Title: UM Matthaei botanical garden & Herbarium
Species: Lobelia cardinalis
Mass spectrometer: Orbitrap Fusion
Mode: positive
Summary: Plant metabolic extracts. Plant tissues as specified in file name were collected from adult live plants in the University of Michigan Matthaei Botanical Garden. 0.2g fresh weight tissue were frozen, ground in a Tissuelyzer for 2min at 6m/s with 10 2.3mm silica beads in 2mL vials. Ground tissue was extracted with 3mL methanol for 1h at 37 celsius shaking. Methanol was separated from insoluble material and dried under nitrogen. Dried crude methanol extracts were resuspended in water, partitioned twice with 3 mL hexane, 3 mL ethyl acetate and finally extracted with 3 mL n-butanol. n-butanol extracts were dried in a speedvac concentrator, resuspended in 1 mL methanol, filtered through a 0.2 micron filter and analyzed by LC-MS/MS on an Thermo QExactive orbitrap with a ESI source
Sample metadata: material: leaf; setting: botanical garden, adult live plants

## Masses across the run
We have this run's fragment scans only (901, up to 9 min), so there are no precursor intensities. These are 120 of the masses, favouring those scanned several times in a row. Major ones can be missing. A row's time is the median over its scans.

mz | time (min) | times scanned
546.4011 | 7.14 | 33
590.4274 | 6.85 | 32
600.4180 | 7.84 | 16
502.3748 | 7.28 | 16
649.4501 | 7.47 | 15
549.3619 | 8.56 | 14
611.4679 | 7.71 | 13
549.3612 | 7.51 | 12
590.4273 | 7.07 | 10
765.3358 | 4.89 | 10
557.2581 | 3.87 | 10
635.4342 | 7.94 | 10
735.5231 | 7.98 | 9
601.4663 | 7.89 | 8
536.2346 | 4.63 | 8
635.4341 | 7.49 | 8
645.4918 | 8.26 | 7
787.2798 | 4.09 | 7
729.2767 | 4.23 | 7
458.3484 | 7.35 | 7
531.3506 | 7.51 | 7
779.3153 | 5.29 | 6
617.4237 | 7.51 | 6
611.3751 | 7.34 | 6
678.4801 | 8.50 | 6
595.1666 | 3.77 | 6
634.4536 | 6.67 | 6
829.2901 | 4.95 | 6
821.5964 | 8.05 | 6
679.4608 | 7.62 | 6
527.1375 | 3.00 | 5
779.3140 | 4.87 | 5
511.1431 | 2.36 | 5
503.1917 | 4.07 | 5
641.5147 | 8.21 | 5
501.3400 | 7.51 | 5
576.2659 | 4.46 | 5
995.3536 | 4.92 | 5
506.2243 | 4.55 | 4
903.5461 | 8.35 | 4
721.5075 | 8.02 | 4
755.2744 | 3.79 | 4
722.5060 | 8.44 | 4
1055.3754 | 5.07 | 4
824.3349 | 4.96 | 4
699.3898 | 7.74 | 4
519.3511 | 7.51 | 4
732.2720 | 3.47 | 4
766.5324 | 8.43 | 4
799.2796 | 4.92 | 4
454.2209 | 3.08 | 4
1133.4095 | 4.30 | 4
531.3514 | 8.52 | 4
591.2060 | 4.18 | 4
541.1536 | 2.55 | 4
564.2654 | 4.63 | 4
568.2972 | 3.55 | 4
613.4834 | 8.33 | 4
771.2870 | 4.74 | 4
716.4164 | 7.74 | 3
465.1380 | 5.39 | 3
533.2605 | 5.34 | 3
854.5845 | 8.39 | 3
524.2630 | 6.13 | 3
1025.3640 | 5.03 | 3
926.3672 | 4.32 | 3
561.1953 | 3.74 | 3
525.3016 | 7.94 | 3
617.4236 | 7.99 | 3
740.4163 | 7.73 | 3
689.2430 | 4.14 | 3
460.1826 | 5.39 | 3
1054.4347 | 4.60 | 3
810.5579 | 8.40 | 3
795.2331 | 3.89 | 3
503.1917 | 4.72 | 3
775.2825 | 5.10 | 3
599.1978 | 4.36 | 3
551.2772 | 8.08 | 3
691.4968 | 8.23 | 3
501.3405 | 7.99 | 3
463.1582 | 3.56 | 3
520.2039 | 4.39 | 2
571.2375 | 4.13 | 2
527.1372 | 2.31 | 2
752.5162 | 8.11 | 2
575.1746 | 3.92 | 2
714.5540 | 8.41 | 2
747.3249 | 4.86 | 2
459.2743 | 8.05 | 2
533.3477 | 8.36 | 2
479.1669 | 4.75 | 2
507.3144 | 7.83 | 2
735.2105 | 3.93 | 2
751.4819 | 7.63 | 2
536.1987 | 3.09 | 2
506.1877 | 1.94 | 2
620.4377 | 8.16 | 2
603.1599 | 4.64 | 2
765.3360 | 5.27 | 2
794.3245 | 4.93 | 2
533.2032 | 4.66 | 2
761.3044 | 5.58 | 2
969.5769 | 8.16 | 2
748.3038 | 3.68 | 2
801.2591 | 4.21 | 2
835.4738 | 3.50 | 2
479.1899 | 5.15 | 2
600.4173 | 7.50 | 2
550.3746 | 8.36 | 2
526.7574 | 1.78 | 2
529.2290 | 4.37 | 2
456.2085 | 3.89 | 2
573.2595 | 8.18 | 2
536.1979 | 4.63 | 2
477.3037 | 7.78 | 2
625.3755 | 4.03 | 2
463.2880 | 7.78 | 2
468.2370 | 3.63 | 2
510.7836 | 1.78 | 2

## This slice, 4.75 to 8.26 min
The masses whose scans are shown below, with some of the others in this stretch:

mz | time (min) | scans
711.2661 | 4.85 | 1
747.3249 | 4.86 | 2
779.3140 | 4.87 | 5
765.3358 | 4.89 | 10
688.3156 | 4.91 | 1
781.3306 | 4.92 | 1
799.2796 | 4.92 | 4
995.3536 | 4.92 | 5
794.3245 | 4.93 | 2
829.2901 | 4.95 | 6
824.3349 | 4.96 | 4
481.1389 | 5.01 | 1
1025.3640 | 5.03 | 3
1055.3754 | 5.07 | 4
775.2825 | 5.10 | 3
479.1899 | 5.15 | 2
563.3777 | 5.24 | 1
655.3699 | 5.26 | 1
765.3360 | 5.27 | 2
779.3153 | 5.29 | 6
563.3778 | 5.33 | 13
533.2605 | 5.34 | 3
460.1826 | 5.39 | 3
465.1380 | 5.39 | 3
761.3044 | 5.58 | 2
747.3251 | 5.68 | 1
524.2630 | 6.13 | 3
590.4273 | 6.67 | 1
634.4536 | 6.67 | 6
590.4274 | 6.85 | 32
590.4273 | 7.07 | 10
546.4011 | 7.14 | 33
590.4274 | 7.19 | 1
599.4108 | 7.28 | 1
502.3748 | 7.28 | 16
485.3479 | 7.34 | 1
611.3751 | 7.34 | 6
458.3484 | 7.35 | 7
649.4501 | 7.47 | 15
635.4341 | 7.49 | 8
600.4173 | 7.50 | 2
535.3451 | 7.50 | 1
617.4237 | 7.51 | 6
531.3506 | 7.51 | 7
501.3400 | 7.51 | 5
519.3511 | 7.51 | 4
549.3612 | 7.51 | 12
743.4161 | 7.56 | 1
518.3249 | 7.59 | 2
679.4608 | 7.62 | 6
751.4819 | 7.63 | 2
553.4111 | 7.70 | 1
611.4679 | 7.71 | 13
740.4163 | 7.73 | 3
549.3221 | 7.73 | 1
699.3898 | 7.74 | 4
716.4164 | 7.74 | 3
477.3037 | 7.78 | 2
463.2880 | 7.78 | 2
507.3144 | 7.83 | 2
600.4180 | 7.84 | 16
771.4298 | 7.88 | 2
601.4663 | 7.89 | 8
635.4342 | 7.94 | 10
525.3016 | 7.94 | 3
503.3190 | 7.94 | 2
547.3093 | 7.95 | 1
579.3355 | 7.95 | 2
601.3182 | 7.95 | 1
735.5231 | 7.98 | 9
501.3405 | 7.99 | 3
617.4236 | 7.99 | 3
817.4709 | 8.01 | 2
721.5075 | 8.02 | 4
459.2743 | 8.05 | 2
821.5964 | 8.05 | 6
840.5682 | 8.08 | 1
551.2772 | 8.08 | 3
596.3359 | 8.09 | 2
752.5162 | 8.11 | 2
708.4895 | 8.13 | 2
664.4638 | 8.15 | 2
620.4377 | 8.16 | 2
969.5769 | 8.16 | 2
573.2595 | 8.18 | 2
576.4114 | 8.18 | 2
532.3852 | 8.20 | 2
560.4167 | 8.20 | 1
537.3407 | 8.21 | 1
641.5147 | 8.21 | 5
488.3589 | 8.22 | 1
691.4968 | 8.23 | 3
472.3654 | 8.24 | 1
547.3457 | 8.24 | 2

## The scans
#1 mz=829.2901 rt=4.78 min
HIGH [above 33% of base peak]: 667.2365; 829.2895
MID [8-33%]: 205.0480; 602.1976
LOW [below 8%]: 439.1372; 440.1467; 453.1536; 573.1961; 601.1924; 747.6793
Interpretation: Tentatively COc1cc(C(O)C(CO)Oc2c(OC)cc(C3OCC4C(c5cc(OC)c(OC6OC(CO)C(O)C(O)C6O)c(OC)c5)OCC34)cc2OC)cc(OC)c1O or a related isomer (C39H50O18, [M+Na]+). Likely class: Lignan glycosides.
Chance of each structure for C39H50O18 [M+Na]+:
- COc1cc(C(O)C(CO)Oc2c(OC)cc(C3OCC4C(c5cc(OC)c(OC6OC(CO)C(O)C(O)C6O)c(OC)c5)OCC34)cc2OC)cc(OC)c1O (0.30)
- COc1cc(C2OCC3C(c4cc(OC)c(OC(CO)C(O)c5cc(OC)c(OC6OC(CO)C(O)C(O)C6O)c(OC)c5)c(OC)c4)OCC23)cc(OC)c1O (0.06)
- not listed (0.64)
Annotated peaks:
- m/z 829.2895 C39H50NaO18+ precursor
- m/z 667.2365 C33H40NaO13+
- m/z 205.0480 C9H10NaO4+

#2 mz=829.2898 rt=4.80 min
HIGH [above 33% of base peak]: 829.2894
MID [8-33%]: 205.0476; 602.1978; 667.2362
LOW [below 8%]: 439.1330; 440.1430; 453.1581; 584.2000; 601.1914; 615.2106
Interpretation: Tentatively COc1cc(C(O)C(CO)Oc2c(OC)cc(C3OCC4C(c5cc(OC)c(OC6OC(CO)C(O)C(O)C6O)c(OC)c5)OCC34)cc2OC)cc(OC)c1O or a related isomer (C39H50O18, [M+Na]+). Likely class: Lignan glycosides.
Chance of each structure for C39H50O18 [M+Na]+:
- COc1cc(C(O)C(CO)Oc2c(OC)cc(C3OCC4C(c5cc(OC)c(OC6OC(CO)C(O)C(O)C6O)c(OC)c5)OCC34)cc2OC)cc(OC)c1O (0.30)
- COc1cc(C2OCC3C(c4cc(OC)c(OC(CO)C(O)c5cc(OC)c(OC6OC(CO)C(O)C(O)C6O)c(OC)c5)c(OC)c4)OCC23)cc(OC)c1O (0.06)
- not listed (0.64)
Annotated peaks:
- m/z 829.2894 C39H50NaO18+ precursor
- m/z 667.2362 C33H40NaO13+
- m/z 453.1581 C16H30NaO13+
- m/z 205.0476 C9H10NaO4+

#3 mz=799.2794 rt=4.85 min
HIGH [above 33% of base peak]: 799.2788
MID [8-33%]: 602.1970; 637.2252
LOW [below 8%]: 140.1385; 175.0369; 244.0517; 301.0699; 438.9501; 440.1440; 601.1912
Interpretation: C38H48NaO17+; most likely C38H48O17 as [M+Na]+. No structure assigned. A better scan would help confirm this.
Annotated peaks:
- m/z 799.2788 C38H48NaO17+ precursor
- m/z 637.2252 C32H38NaO12+
- m/z 440.1440 C22H25NaO8+•
- m/z 175.0369 C8H8NaO3+

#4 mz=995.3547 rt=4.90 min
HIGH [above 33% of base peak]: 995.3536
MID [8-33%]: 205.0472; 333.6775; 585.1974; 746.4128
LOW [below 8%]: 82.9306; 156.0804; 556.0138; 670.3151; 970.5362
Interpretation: C48H60NaO21+; most likely C48H60O21 as [M+Na]+. No structure assigned. A better scan would help confirm this.
Chance of each structure for C48H60O21 [M+Na]+:
- COc1cc(C(O)C(CO)Oc2c(OC)cc(C3OCC4C(c5cc(OC)c(OC(CO)C(O)c6ccc(OC7OC(CO)C(O)C(O)C7O)c(OC)c6)c(OC)c5)OCC34)cc2OC)ccc1O (in silico) (0.06)
- COc1cc(C(O)C(CO)Oc2c(OC)cc(C3CC4OC(c5cc(OC)c(OC(CO)C(O)c6ccc(OC7OC(CO)C(O)C(O)C7O)c(OC)c6)c(OC)c5)CC4O3)cc2OC)ccc1O (in silico) (0.05)
- not listed (0.89)
Annotated peaks:
- m/z 995.3536 C48H60NaO21+ precursor
- m/z 205.0472 C9H10NaO4+

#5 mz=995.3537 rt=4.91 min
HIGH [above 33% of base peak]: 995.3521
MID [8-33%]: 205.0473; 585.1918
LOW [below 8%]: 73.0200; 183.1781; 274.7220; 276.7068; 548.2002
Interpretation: C48H60NaO21+; most likely C48H60O21 as [M+Na]+. No structure assigned. Likely class: Lignan glycosides. A better scan would help confirm this.
Chance of each structure for C48H60O21 [M+Na]+:
- COc1cc(C(O)C(CO)Oc2c(OC)cc(C3OCC4C(c5cc(OC)c(OC(CO)C(O)c6ccc(OC7OC(CO)C(O)C(O)C7O)c(OC)c6)c(OC)c5)OCC34)cc2OC)ccc1O (in silico) (0.06)
- COc1cc(C(O)C(CO)Oc2c(OC)cc(C3CC4OC(c5cc(OC)c(OC(CO)C(O)c6ccc(OC7OC(CO)C(O)C(O)C7O)c(OC)c6)c(OC)c5)CC4O3)cc2OC)ccc1O (in silico) (0.05)
- not listed (0.89)
Annotated peaks:
- m/z 995.3521 C48H60NaO21+ precursor
- m/z 585.1918 C28H34NaO12+
- m/z 548.2002 C29H33NaO9+•
- m/z 205.0473 C9H10NaO4+

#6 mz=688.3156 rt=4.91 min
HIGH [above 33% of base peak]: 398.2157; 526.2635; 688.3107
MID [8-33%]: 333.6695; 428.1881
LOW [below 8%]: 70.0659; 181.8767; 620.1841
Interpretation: Ranked ion formulas (unconfirmed): C30H51NNaO15+, score 0.26; C32H50NO15+, score 0.12. Precursor loses C6H10O5 to 526.2635.

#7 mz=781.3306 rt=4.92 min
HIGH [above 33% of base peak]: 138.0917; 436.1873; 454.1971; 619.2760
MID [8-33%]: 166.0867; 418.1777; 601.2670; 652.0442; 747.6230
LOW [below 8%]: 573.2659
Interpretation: Precursor loses C6H10O5 to 619.2760, C6H12O6 to 601.2670. Fragments with one fitting formula: 138.0917 C8H12NO+.

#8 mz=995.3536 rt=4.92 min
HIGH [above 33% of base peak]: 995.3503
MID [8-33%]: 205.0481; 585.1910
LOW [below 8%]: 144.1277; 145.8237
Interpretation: Composition C48H60NaO21+; not identified further. A better scan would help confirm this.

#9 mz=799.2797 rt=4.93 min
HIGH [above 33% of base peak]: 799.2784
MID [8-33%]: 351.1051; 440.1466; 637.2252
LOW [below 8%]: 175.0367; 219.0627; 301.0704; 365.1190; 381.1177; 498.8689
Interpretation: Tentative composition C38H48NaO17+.
Chance of each structure for C38H48O17 [M+Na]+:
- COc1cc(C(O)C(CO)Oc2c(OC)cc(C3OC(c4cc(OC)c(O)c(OC)c4)C4COCC34)cc2OC)ccc1OC1OC(CO)C(O)C(O)C1O (0.11)
- not listed (0.89)
Annotated peaks:
- m/z 799.2784 C38H48NaO17+ precursor
- m/z 637.2252 C32H38NaO12+
- m/z 365.1190 C25H17O3+
- m/z 351.1051 C15H20NaO8+
- m/z 301.0704 C16H13O6+
- m/z 219.0627 C10H12NaO4+
- m/z 175.0367 C8H8NaO3+

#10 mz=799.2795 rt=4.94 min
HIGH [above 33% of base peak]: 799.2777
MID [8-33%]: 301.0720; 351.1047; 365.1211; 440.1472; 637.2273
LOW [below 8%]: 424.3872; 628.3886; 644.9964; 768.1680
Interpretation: C38H48NaO17+; most likely C38H48O17 as [M+Na]+. No structure assigned. A better scan would help confirm this.
Annotated peaks:
- m/z 799.2777 C38H48NaO17+ precursor
- m/z 637.2273 C32H38NaO12+
- m/z 440.1472 C24H24O8+•
- m/z 365.1211 C16H22NaO8+
- m/z 351.1047 C15H20NaO8+
- m/z 301.0720 C16H13O6+

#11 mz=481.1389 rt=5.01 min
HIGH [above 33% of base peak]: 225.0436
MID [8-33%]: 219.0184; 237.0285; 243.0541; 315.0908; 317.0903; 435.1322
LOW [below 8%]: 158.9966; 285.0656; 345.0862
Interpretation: Reads as siloxane background ion.

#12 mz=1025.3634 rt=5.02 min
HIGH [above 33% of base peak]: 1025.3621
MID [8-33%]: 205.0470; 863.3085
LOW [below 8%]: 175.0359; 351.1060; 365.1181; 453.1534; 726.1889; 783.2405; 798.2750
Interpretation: C49H62NaO22+; most likely C49H62O22 as [M+Na]+. No structure assigned. Another ion of the same compound would help confirm this.
Annotated peaks:
- m/z 1025.3621 C49H62NaO22+ precursor
- m/z 863.3085 C43H52NaO17+
- m/z 365.1181 C25H17O3+
- m/z 205.0470 C9H10NaO4+
- m/z 175.0359 C8H8NaO3+

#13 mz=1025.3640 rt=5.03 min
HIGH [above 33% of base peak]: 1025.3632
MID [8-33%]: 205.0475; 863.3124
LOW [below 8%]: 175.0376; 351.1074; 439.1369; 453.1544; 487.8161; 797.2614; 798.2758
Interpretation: C49H62NaO22+; most likely C49H62O22 as [M+Na]+. No structure assigned. Another ion of the same compound would help confirm this.
Annotated peaks:
- m/z 1025.3632 C49H62NaO22+ precursor
- m/z 797.2614 C38H46NaO17+
- m/z 351.1074 C17H19O8+
- m/z 205.0475 C9H10NaO4+
- m/z 175.0376 C8H8NaO3+

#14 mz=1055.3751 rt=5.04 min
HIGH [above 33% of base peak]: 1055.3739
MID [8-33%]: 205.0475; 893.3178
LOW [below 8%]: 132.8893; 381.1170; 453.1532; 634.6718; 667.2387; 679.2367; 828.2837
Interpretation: C50H64NaO23+; most likely C50H64O23 as [M+Na]+. No structure assigned. Another ion of the same compound would help confirm this.
Annotated peaks:
- m/z 1055.3739 C50H64NaO23+ precursor
- m/z 893.3178 C44H54NaO18+
- m/z 205.0475 C9H10NaO4+

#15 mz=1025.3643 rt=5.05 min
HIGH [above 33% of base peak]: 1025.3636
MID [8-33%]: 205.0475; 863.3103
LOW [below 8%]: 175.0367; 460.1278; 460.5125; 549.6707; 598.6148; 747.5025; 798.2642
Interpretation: Tentative composition C50H58N4NaO18+.
Annotated peaks:
- m/z 1025.3636 C50H58N4NaO18+ precursor
- m/z 205.0475 C9H10NaO4+
- m/z 175.0367 C8H8NaO3+

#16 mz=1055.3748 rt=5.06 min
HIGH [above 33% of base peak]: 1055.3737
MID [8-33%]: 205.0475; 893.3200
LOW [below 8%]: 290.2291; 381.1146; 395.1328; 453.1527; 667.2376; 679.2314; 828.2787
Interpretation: C50H64NaO23+; most likely C50H64O23 as [M+Na]+. No structure assigned. Another ion of the same compound would help confirm this.
Annotated peaks:
- m/z 1055.3737 C50H64NaO23+ precursor
- m/z 893.3200 C44H54NaO18+
- m/z 828.2787 C39H49NaO18+•
- m/z 679.2314 C25H43O21+
- m/z 381.1146 C16H22NaO9+
- m/z 205.0475 C9H10NaO4+

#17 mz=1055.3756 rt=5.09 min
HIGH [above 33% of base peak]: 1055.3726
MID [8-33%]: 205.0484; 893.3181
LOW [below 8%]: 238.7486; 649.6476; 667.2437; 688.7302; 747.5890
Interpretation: C50H64NaO23+; most likely C50H64O23 as [M+Na]+. No structure assigned. Another ion of the same compound would help confirm this.
Annotated peaks:
- m/z 1055.3726 C50H64NaO23+ precursor
- m/z 893.3181 C44H54NaO18+
- m/z 205.0484 C9H10NaO4+

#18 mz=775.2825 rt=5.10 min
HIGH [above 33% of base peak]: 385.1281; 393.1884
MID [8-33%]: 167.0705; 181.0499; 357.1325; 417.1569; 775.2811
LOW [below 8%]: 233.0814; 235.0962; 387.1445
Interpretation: Composition C38H47O17+; not identified further. Likely class: Lignan glycosides.
Annotated peaks:
- m/z 775.2811 C38H47O17+ precursor
- m/z 417.1569 C22H25O8+
- m/z 387.1445 C21H23O7+
- m/z 385.1281 C21H21O7+
- m/z 357.1325 C20H21O6+
- m/z 235.0962 C13H15O4+
- m/z 233.0814 C13H13O4+
- m/z 181.0499 C9H9O4+
- m/z 167.0705 C9H11O3+

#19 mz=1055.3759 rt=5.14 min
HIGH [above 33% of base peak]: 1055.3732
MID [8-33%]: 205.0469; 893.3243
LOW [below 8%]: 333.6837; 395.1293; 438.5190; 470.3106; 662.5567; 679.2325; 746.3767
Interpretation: C50H64NaO23+; most likely C50H64O23 as [M+Na]+. No structure assigned. Another ion of the same compound would help confirm this.
Annotated peaks:
- m/z 1055.3732 C50H64NaO23+ precursor
- m/z 746.3767 C45H55NaO8+•
- m/z 679.2325 C25H43O21+
- m/z 395.1293 C26H19O4+
- m/z 205.0469 C9H10NaO4+

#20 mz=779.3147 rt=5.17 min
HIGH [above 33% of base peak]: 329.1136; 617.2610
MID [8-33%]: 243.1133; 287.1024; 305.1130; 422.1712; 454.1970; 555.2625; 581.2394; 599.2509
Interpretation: Tentative composition C38H51O17+. Another ion of the same compound would help confirm this.
Annotated peaks:
- m/z 617.2610 C32H41O12+
- m/z 599.2509 C32H39O11+
- m/z 581.2394 C32H37O10+
- m/z 555.2625 C24H43O14+
- m/z 454.1970 C26H30O7+•
- m/z 422.1712 C25H26O6+•

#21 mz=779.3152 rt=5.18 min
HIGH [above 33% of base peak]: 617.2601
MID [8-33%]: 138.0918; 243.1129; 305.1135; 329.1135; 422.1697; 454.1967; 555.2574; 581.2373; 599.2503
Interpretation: Precursor loses C6H10O5 to 617.2601, C6H12O6 to 599.2503. Fragments with one fitting formula: 138.0918 C8H12NO+.

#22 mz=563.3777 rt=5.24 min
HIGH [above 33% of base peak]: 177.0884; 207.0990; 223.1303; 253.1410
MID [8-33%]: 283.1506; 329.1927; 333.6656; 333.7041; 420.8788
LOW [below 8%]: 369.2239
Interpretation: Ranked ion formulas (unconfirmed): C27H56NaO10+, score 0.10.

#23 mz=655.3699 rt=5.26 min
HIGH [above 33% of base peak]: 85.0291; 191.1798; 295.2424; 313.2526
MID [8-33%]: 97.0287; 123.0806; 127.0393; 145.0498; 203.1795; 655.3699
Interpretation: Tentative composition C34H55O12+.
Chance of each structure for C34H54O12 [M+H]+:
- CC1(C)C2=CCC3C(C)(C(=O)CC4(C)CCCC34C)C2CCC1OC1OC(COC2OC(CO)C(O)C(O)C2O)C(O)C(O)C1O (0.16)
- not listed (0.84)
Annotated peaks:
- m/z 655.3699 C34H55O12+ precursor
- m/z 313.2526 C22H33O+
- m/z 295.2424 C22H31+
- m/z 203.1795 C15H23+
- m/z 191.1798 C14H23+
- m/z 145.0498 C6H9O4+
- m/z 127.0393 C6H7O3+
- m/z 123.0806 C8H11O+
- m/z 97.0287 C5H5O2+
- m/z 85.0291 C4H5O2+

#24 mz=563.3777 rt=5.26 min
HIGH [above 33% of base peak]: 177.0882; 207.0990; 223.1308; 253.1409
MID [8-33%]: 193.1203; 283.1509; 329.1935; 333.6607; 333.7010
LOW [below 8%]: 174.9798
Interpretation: Ranked ion formulas (unconfirmed): C27H56NaO10+, score 0.11.

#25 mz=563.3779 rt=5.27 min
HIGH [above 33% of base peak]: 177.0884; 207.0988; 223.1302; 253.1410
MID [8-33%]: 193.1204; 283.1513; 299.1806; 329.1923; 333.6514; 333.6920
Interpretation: Ranked ion formulas (unconfirmed): C27H56NaO10+, score 0.09.

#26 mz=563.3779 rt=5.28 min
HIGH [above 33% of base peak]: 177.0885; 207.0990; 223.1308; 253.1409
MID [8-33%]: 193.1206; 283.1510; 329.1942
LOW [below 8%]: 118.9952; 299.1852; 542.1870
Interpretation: Ranked ion formulas (unconfirmed): C27H56NaO10+, score 0.27.

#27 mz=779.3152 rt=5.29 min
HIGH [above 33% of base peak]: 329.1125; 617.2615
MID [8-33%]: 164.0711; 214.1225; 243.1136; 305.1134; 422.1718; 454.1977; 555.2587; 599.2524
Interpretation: Precursor loses C6H10O5 to 617.2615, C6H12O6 to 599.2524.

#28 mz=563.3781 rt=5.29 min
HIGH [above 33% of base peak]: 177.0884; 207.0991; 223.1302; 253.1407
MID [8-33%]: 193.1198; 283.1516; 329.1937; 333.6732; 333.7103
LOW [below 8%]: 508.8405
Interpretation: Ranked ion formulas (unconfirmed): C27H56NaO10+, score 0.28.

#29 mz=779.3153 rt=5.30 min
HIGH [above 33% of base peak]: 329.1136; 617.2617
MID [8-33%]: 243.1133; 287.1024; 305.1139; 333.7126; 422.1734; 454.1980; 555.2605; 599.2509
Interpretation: Precursor loses C6H10O5 to 617.2617, C6H12O6 to 599.2509.

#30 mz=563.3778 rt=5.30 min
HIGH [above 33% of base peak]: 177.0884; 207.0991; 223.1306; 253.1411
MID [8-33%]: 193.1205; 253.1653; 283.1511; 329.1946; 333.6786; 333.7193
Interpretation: Ranked ion formulas (unconfirmed): C27H56NaO10+, score 0.18.

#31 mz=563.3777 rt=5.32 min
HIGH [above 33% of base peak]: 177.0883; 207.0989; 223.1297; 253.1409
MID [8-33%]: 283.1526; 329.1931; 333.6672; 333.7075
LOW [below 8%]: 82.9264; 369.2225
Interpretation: Ranked ion formulas (unconfirmed): C27H56NaO10+, score 0.28.

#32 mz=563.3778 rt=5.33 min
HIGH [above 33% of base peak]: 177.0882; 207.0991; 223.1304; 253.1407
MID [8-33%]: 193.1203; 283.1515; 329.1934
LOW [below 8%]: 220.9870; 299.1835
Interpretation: Ranked ion formulas (unconfirmed): C27H56NaO10+, score 0.33.

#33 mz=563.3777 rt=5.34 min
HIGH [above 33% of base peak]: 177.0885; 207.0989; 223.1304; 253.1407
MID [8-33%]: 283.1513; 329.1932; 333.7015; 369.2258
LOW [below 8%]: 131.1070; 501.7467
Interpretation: Ranked ion formulas (unconfirmed): C27H56NaO10+, score 0.32. Fragments with one fitting formula: 131.1070 C7H15O2+.

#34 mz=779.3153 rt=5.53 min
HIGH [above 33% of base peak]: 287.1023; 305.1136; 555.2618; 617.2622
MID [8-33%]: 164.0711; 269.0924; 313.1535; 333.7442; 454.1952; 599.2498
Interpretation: Tentative composition C39H47N4O13+.
Annotated peaks:
- m/z 617.2622 C33H37N4O8+
- m/z 454.1952 C21H30N2O9+•
- m/z 313.1535 C18H21N2O3+
- m/z 305.1136 C15H17N2O5+
- m/z 287.1023 C15H15N2O4+
- m/z 269.0924 C15H13N2O3+
- m/z 164.0711 C9H10NO2+

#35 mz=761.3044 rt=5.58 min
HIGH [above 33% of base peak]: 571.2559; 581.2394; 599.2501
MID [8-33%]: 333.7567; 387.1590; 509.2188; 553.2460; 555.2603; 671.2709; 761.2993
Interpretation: Precursor loses C6H10O5 to 599.2501, C6H12O6 to 581.2394.

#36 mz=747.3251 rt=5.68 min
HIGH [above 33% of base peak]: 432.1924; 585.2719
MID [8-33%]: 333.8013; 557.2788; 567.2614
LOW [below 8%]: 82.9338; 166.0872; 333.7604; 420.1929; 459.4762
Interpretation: Ranked ion formulas (unconfirmed): C40H51N4O6S2+, score 0.32. Precursor loses C6H10O5 to 585.2719, C6H12O6 to 567.2614. Fragments with one fitting formula: 166.0872 C9H12NO2+.

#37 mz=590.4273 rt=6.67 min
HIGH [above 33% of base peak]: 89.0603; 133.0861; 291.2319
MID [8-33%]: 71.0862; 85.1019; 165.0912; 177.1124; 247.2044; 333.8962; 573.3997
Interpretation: Tentatively CCCCCCCCCc1ccc(OCCOCCOCCOCCOCCOCCOCCOCCO)cc1 or a related isomer (C31H56O9, [M+NH4]+). Likely class: Phenol ethers.
Chance of each structure for C31H56O9 [M+NH4]+:
- CCCCCCCCCc1ccc(OCCOCCOCCOCCOCCOCCOCCOCCO)cc1 (0.42)
- CCCCCCC(C)(C)c1ccc(OCCOCCOCCOCCOCCOCCOCCOCCO)cc1 (0.07)
- CCC(C)CCC(CC)c1ccc(OCCOCCOCCOCCOCCOCCOCCOCCO)cc1 (0.03)
- not listed (0.48)
Annotated peaks:
- m/z 573.3997 C31H57O9+ (NH3 lost)
- m/z 291.2319 C19H31O2+
- m/z 165.0912 C10H13O2+
- m/z 85.1019 C6H13+
- m/z 71.0862 C5H11+

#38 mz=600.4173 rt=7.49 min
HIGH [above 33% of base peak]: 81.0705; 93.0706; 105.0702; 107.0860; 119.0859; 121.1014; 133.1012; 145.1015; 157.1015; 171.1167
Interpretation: Ranked ion formulas (unconfirmed): C36H59NO4P+, score 0.22. Fragments with one fitting formula: 171.1167 C13H15+, 157.1015 C12H13+, 145.1015 C11H13+, 133.1012 C10H13+, 121.1014 C9H13+, 119.0859 C9H11+, 107.0860 C8H11+, 105.0702 C8H9+, 93.0706 C7H9+, 81.0705 C6H9+.

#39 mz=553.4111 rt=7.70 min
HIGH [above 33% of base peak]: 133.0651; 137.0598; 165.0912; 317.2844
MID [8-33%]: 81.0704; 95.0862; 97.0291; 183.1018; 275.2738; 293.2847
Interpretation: Ranked ion formulas (unconfirmed): C32H57O7+, score 0.63. The first would be C32H56O7 as [M+H]+. Assuming C32H57O7+: peaks explained: 317.2844 C22H37O+, 293.2847 C20H37O+, 275.2738 C20H35+, 183.1018 C10H15O3+, 165.0912 C10H13O2+, 137.0598 C8H9O2+, 133.0651 C9H9O+, 97.0291 C5H5O2+, 95.0862 C7H11+, 81.0704 C6H9+.

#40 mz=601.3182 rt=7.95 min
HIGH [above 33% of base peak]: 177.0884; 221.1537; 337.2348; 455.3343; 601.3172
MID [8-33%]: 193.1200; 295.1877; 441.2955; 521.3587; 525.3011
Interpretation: No annotation.

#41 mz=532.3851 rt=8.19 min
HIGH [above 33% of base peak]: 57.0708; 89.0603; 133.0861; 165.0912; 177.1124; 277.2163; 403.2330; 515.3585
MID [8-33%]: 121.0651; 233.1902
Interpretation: [M+NH4]+ of C28H50O8, probably CC(C)(C)CC(C)(C)c1ccc(OCCOCCOCCOCCOCCOCCOCCO)cc1. Likely class: Benzene and substituted derivatives.
Chance of each structure for C28H50O8 [M+NH4]+:
- CC(C)(C)CC(C)(C)c1ccc(OCCOCCOCCOCCOCCOCCOCCO)cc1 (0.79)
- not listed (0.21)
Annotated peaks:
- m/z 515.3585 C28H51O8+ (NH3 lost)
- m/z 403.2330 C20H35O8+ (*c1ccc(OCCOCCOCCOCCOCCOCCOCCO)cc1)
- m/z 277.2163 C18H29O2+ (*CCOCCOc1ccc(C(C)(C)CC(C)(C)C)cc1)
- m/z 233.1902 C16H25O+ (*CCOc1ccc(C(C)(C)CC(C)(C)C)cc1)
- m/z 165.0912 C10H13O2+
- m/z 121.0651 C8H9O+
- m/z 57.0708 C4H9+ (*C(C)(C)C)

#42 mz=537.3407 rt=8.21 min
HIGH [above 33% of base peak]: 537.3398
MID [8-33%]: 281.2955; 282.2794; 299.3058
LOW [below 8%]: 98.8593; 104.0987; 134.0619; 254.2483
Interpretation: Appears at about the same time as scan 41, and together they fit one molecule, C28H50O8, as [M+NH4]+ there and [M+Na]+ here. The ion is then C28H50NaO8+.

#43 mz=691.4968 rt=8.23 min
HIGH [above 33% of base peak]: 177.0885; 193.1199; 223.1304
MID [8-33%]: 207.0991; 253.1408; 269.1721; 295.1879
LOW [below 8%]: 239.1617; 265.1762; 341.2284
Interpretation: Ranked ion formulas (unconfirmed): C35H72NaO11+, score 0.09.

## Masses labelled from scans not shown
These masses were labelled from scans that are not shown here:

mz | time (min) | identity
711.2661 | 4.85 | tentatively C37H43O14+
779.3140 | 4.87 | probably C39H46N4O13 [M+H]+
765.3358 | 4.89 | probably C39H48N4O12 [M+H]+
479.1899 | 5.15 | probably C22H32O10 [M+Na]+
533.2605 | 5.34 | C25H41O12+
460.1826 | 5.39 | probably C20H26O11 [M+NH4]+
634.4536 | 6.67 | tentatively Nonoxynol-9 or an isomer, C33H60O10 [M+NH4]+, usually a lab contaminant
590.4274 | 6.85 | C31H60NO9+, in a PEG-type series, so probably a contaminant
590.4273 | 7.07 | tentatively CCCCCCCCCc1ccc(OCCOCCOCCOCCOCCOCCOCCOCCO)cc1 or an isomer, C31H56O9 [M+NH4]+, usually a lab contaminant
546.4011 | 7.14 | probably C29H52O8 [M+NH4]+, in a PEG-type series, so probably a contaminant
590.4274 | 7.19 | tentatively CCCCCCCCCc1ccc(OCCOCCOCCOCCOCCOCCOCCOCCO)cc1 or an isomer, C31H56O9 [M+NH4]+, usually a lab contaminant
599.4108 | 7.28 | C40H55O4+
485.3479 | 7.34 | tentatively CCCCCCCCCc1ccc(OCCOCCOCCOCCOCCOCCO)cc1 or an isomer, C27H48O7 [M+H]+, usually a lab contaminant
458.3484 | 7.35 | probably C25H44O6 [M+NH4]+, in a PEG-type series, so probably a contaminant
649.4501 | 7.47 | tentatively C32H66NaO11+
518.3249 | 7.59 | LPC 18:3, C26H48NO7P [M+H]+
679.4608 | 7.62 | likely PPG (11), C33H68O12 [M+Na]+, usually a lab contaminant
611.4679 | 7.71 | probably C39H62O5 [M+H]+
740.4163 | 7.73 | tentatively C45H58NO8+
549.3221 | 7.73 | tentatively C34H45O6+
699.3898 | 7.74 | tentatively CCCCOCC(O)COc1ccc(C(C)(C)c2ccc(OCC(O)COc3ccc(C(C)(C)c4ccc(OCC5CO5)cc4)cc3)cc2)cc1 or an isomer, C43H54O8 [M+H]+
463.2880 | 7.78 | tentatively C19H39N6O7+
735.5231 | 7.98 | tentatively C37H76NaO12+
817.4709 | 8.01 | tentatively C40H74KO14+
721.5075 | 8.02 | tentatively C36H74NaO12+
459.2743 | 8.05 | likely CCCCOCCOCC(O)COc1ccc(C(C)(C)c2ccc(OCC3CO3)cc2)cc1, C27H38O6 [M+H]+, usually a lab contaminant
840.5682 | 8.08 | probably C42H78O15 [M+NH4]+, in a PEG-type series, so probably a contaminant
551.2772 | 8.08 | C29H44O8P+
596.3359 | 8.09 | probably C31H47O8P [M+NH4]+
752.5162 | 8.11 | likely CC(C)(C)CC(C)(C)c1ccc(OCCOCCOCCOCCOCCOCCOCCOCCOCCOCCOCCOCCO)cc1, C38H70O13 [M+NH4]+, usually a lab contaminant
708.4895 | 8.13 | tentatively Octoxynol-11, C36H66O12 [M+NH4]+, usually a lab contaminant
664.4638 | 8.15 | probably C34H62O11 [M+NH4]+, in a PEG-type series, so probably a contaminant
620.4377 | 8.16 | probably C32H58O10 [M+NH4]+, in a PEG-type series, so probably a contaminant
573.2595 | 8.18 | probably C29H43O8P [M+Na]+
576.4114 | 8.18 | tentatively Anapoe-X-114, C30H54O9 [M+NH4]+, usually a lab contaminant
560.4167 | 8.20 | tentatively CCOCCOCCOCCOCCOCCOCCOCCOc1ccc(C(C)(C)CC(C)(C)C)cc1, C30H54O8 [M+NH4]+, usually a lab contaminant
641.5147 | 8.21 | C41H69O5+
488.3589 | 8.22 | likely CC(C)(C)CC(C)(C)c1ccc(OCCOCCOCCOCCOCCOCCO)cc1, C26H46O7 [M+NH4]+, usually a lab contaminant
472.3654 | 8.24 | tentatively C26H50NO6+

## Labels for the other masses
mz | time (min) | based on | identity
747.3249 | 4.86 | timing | probably [M+H-H2O]+ of the molecule that gives 765.3358 (C39H48N4O12)
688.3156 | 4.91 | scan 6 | not assigned
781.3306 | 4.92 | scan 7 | not assigned
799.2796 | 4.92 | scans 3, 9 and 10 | probably C38H48O17 [M+Na]+
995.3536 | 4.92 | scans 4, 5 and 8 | probably C48H60O21 [M+Na]+
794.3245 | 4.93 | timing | probably [M+NH4]+ of the molecule that gives 799.2796 (C38H48O17)
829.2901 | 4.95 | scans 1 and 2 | tentatively COc1cc(C(O)C(CO)Oc2c(OC)cc(C3OCC4C(c5cc(OC)c(OC6OC(CO)C(O)C(O)C6O)c(OC)c5)OCC34)cc2OC)cc(OC)c1O or an isomer, C39H50O18 [M+Na]+
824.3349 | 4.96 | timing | probably [M+NH4]+ of the molecule that gives 829.2901 (C39H50O18)
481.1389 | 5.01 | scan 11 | probably a siloxane background ion
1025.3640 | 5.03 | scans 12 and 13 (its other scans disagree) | probably C49H62O22 [M+Na]+
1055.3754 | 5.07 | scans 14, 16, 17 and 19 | probably C50H64O23 [M+Na]+
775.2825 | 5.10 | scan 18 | C38H47O17+
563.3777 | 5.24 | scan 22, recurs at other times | not assigned (perhaps background, or a peak's tail)
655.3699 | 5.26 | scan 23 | tentatively C34H55O12+
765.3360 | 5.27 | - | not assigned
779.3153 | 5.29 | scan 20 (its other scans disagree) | tentatively C38H51O17+
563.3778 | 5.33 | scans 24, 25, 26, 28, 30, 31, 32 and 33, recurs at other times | not assigned (perhaps background, or a peak's tail)
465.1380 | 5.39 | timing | probably [M+Na]+ of the molecule that gives 460.1826 (C20H26O11)
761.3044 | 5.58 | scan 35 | not assigned
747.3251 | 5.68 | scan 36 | not assigned
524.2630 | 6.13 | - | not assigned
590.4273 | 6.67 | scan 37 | tentatively CCCCCCCCCc1ccc(OCCOCCOCCOCCOCCOCCOCCOCCO)cc1 or an isomer, C31H56O9 [M+NH4]+, usually a lab contaminant
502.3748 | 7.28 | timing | probably [M+NH4]+ of the molecule that gives 485.3479 (tentatively CCCCCCCCCc1ccc(OCCOCCOCCOCCOCCOCCO)cc1 or an isomer), usually a lab contaminant
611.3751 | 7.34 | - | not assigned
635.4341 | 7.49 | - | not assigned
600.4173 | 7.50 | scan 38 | not assigned
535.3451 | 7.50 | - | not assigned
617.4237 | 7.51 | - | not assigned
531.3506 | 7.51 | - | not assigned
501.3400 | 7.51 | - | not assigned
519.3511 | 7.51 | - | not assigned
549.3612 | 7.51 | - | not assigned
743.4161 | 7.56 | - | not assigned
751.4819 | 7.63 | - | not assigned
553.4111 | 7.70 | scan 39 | not assigned
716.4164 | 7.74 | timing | probably [M+NH4]+ of the molecule that gives 699.3898 (C43H54O8)
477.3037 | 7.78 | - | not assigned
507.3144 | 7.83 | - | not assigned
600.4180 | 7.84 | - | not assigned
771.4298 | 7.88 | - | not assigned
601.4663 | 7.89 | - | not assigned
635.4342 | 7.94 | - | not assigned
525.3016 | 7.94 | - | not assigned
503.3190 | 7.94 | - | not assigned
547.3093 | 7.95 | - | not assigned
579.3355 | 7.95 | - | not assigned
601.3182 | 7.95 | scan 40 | not assigned
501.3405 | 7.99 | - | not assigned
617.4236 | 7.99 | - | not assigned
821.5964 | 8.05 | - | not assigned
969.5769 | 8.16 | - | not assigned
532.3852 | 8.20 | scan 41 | likely CC(C)(C)CC(C)(C)c1ccc(OCCOCCOCCOCCOCCOCCOCCO)cc1, C28H50O8 [M+NH4]+, usually a lab contaminant
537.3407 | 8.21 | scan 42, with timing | probably [M+Na]+ of the molecule that gives 532.3852 (C28H50O8), usually a lab contaminant
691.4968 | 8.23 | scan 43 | not assigned
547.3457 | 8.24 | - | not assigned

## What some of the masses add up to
- At 4.89 min, 2 masses probably come from one molecule, C39H48N4O12: 765.3358 [M+H]+ and 747.3249 [M+H-H2O]+.
- At 4.92 min, 2 masses probably come from one molecule, C38H48O17: 799.2796 [M+Na]+ and 794.3245 [M+NH4]+.
- At 4.95 min, 2 masses probably come from one molecule, tentatively COc1cc(C(O)C(CO)Oc2c(OC)cc(C3OCC4C(c5cc(OC)c(OC6OC(CO)C(O)C(O)C6O)c(OC)c5)OCC34)cc2OC)cc(OC)c1O or an isomer (C39H50O18): 829.2901 [M+Na]+ and 824.3349 [M+NH4]+.
- At 5.39 min, 2 masses probably come from one molecule, C20H26O11: 460.1826 [M+NH4]+ and 465.1380 [M+Na]+.
- At 7.34 min, 2 masses probably come from one molecule, tentatively CCCCCCCCCc1ccc(OCCOCCOCCOCCOCCOCCO)cc1 or an isomer (C27H48O7), usually a lab contaminant: 485.3479 [M+H]+ and 502.3748 [M+NH4]+.
- At 7.74 min, 2 masses probably come from one molecule, tentatively CCCCOCC(O)COc1ccc(C(C)(C)c2ccc(OCC(O)COc3ccc(C(C)(C)c4ccc(OCC5CO5)cc4)cc3)cc2)cc1 or an isomer (C43H54O8): 699.3898 [M+H]+ and 716.4164 [M+NH4]+.
- At 8.20 min, 2 masses probably come from one molecule, likely CC(C)(C)CC(C)(C)c1ccc(OCCOCCOCCOCCOCCOCCOCCO)cc1 (C28H50O8), usually a lab contaminant: 532.3852 [M+NH4]+ and 537.3407 [M+Na]+.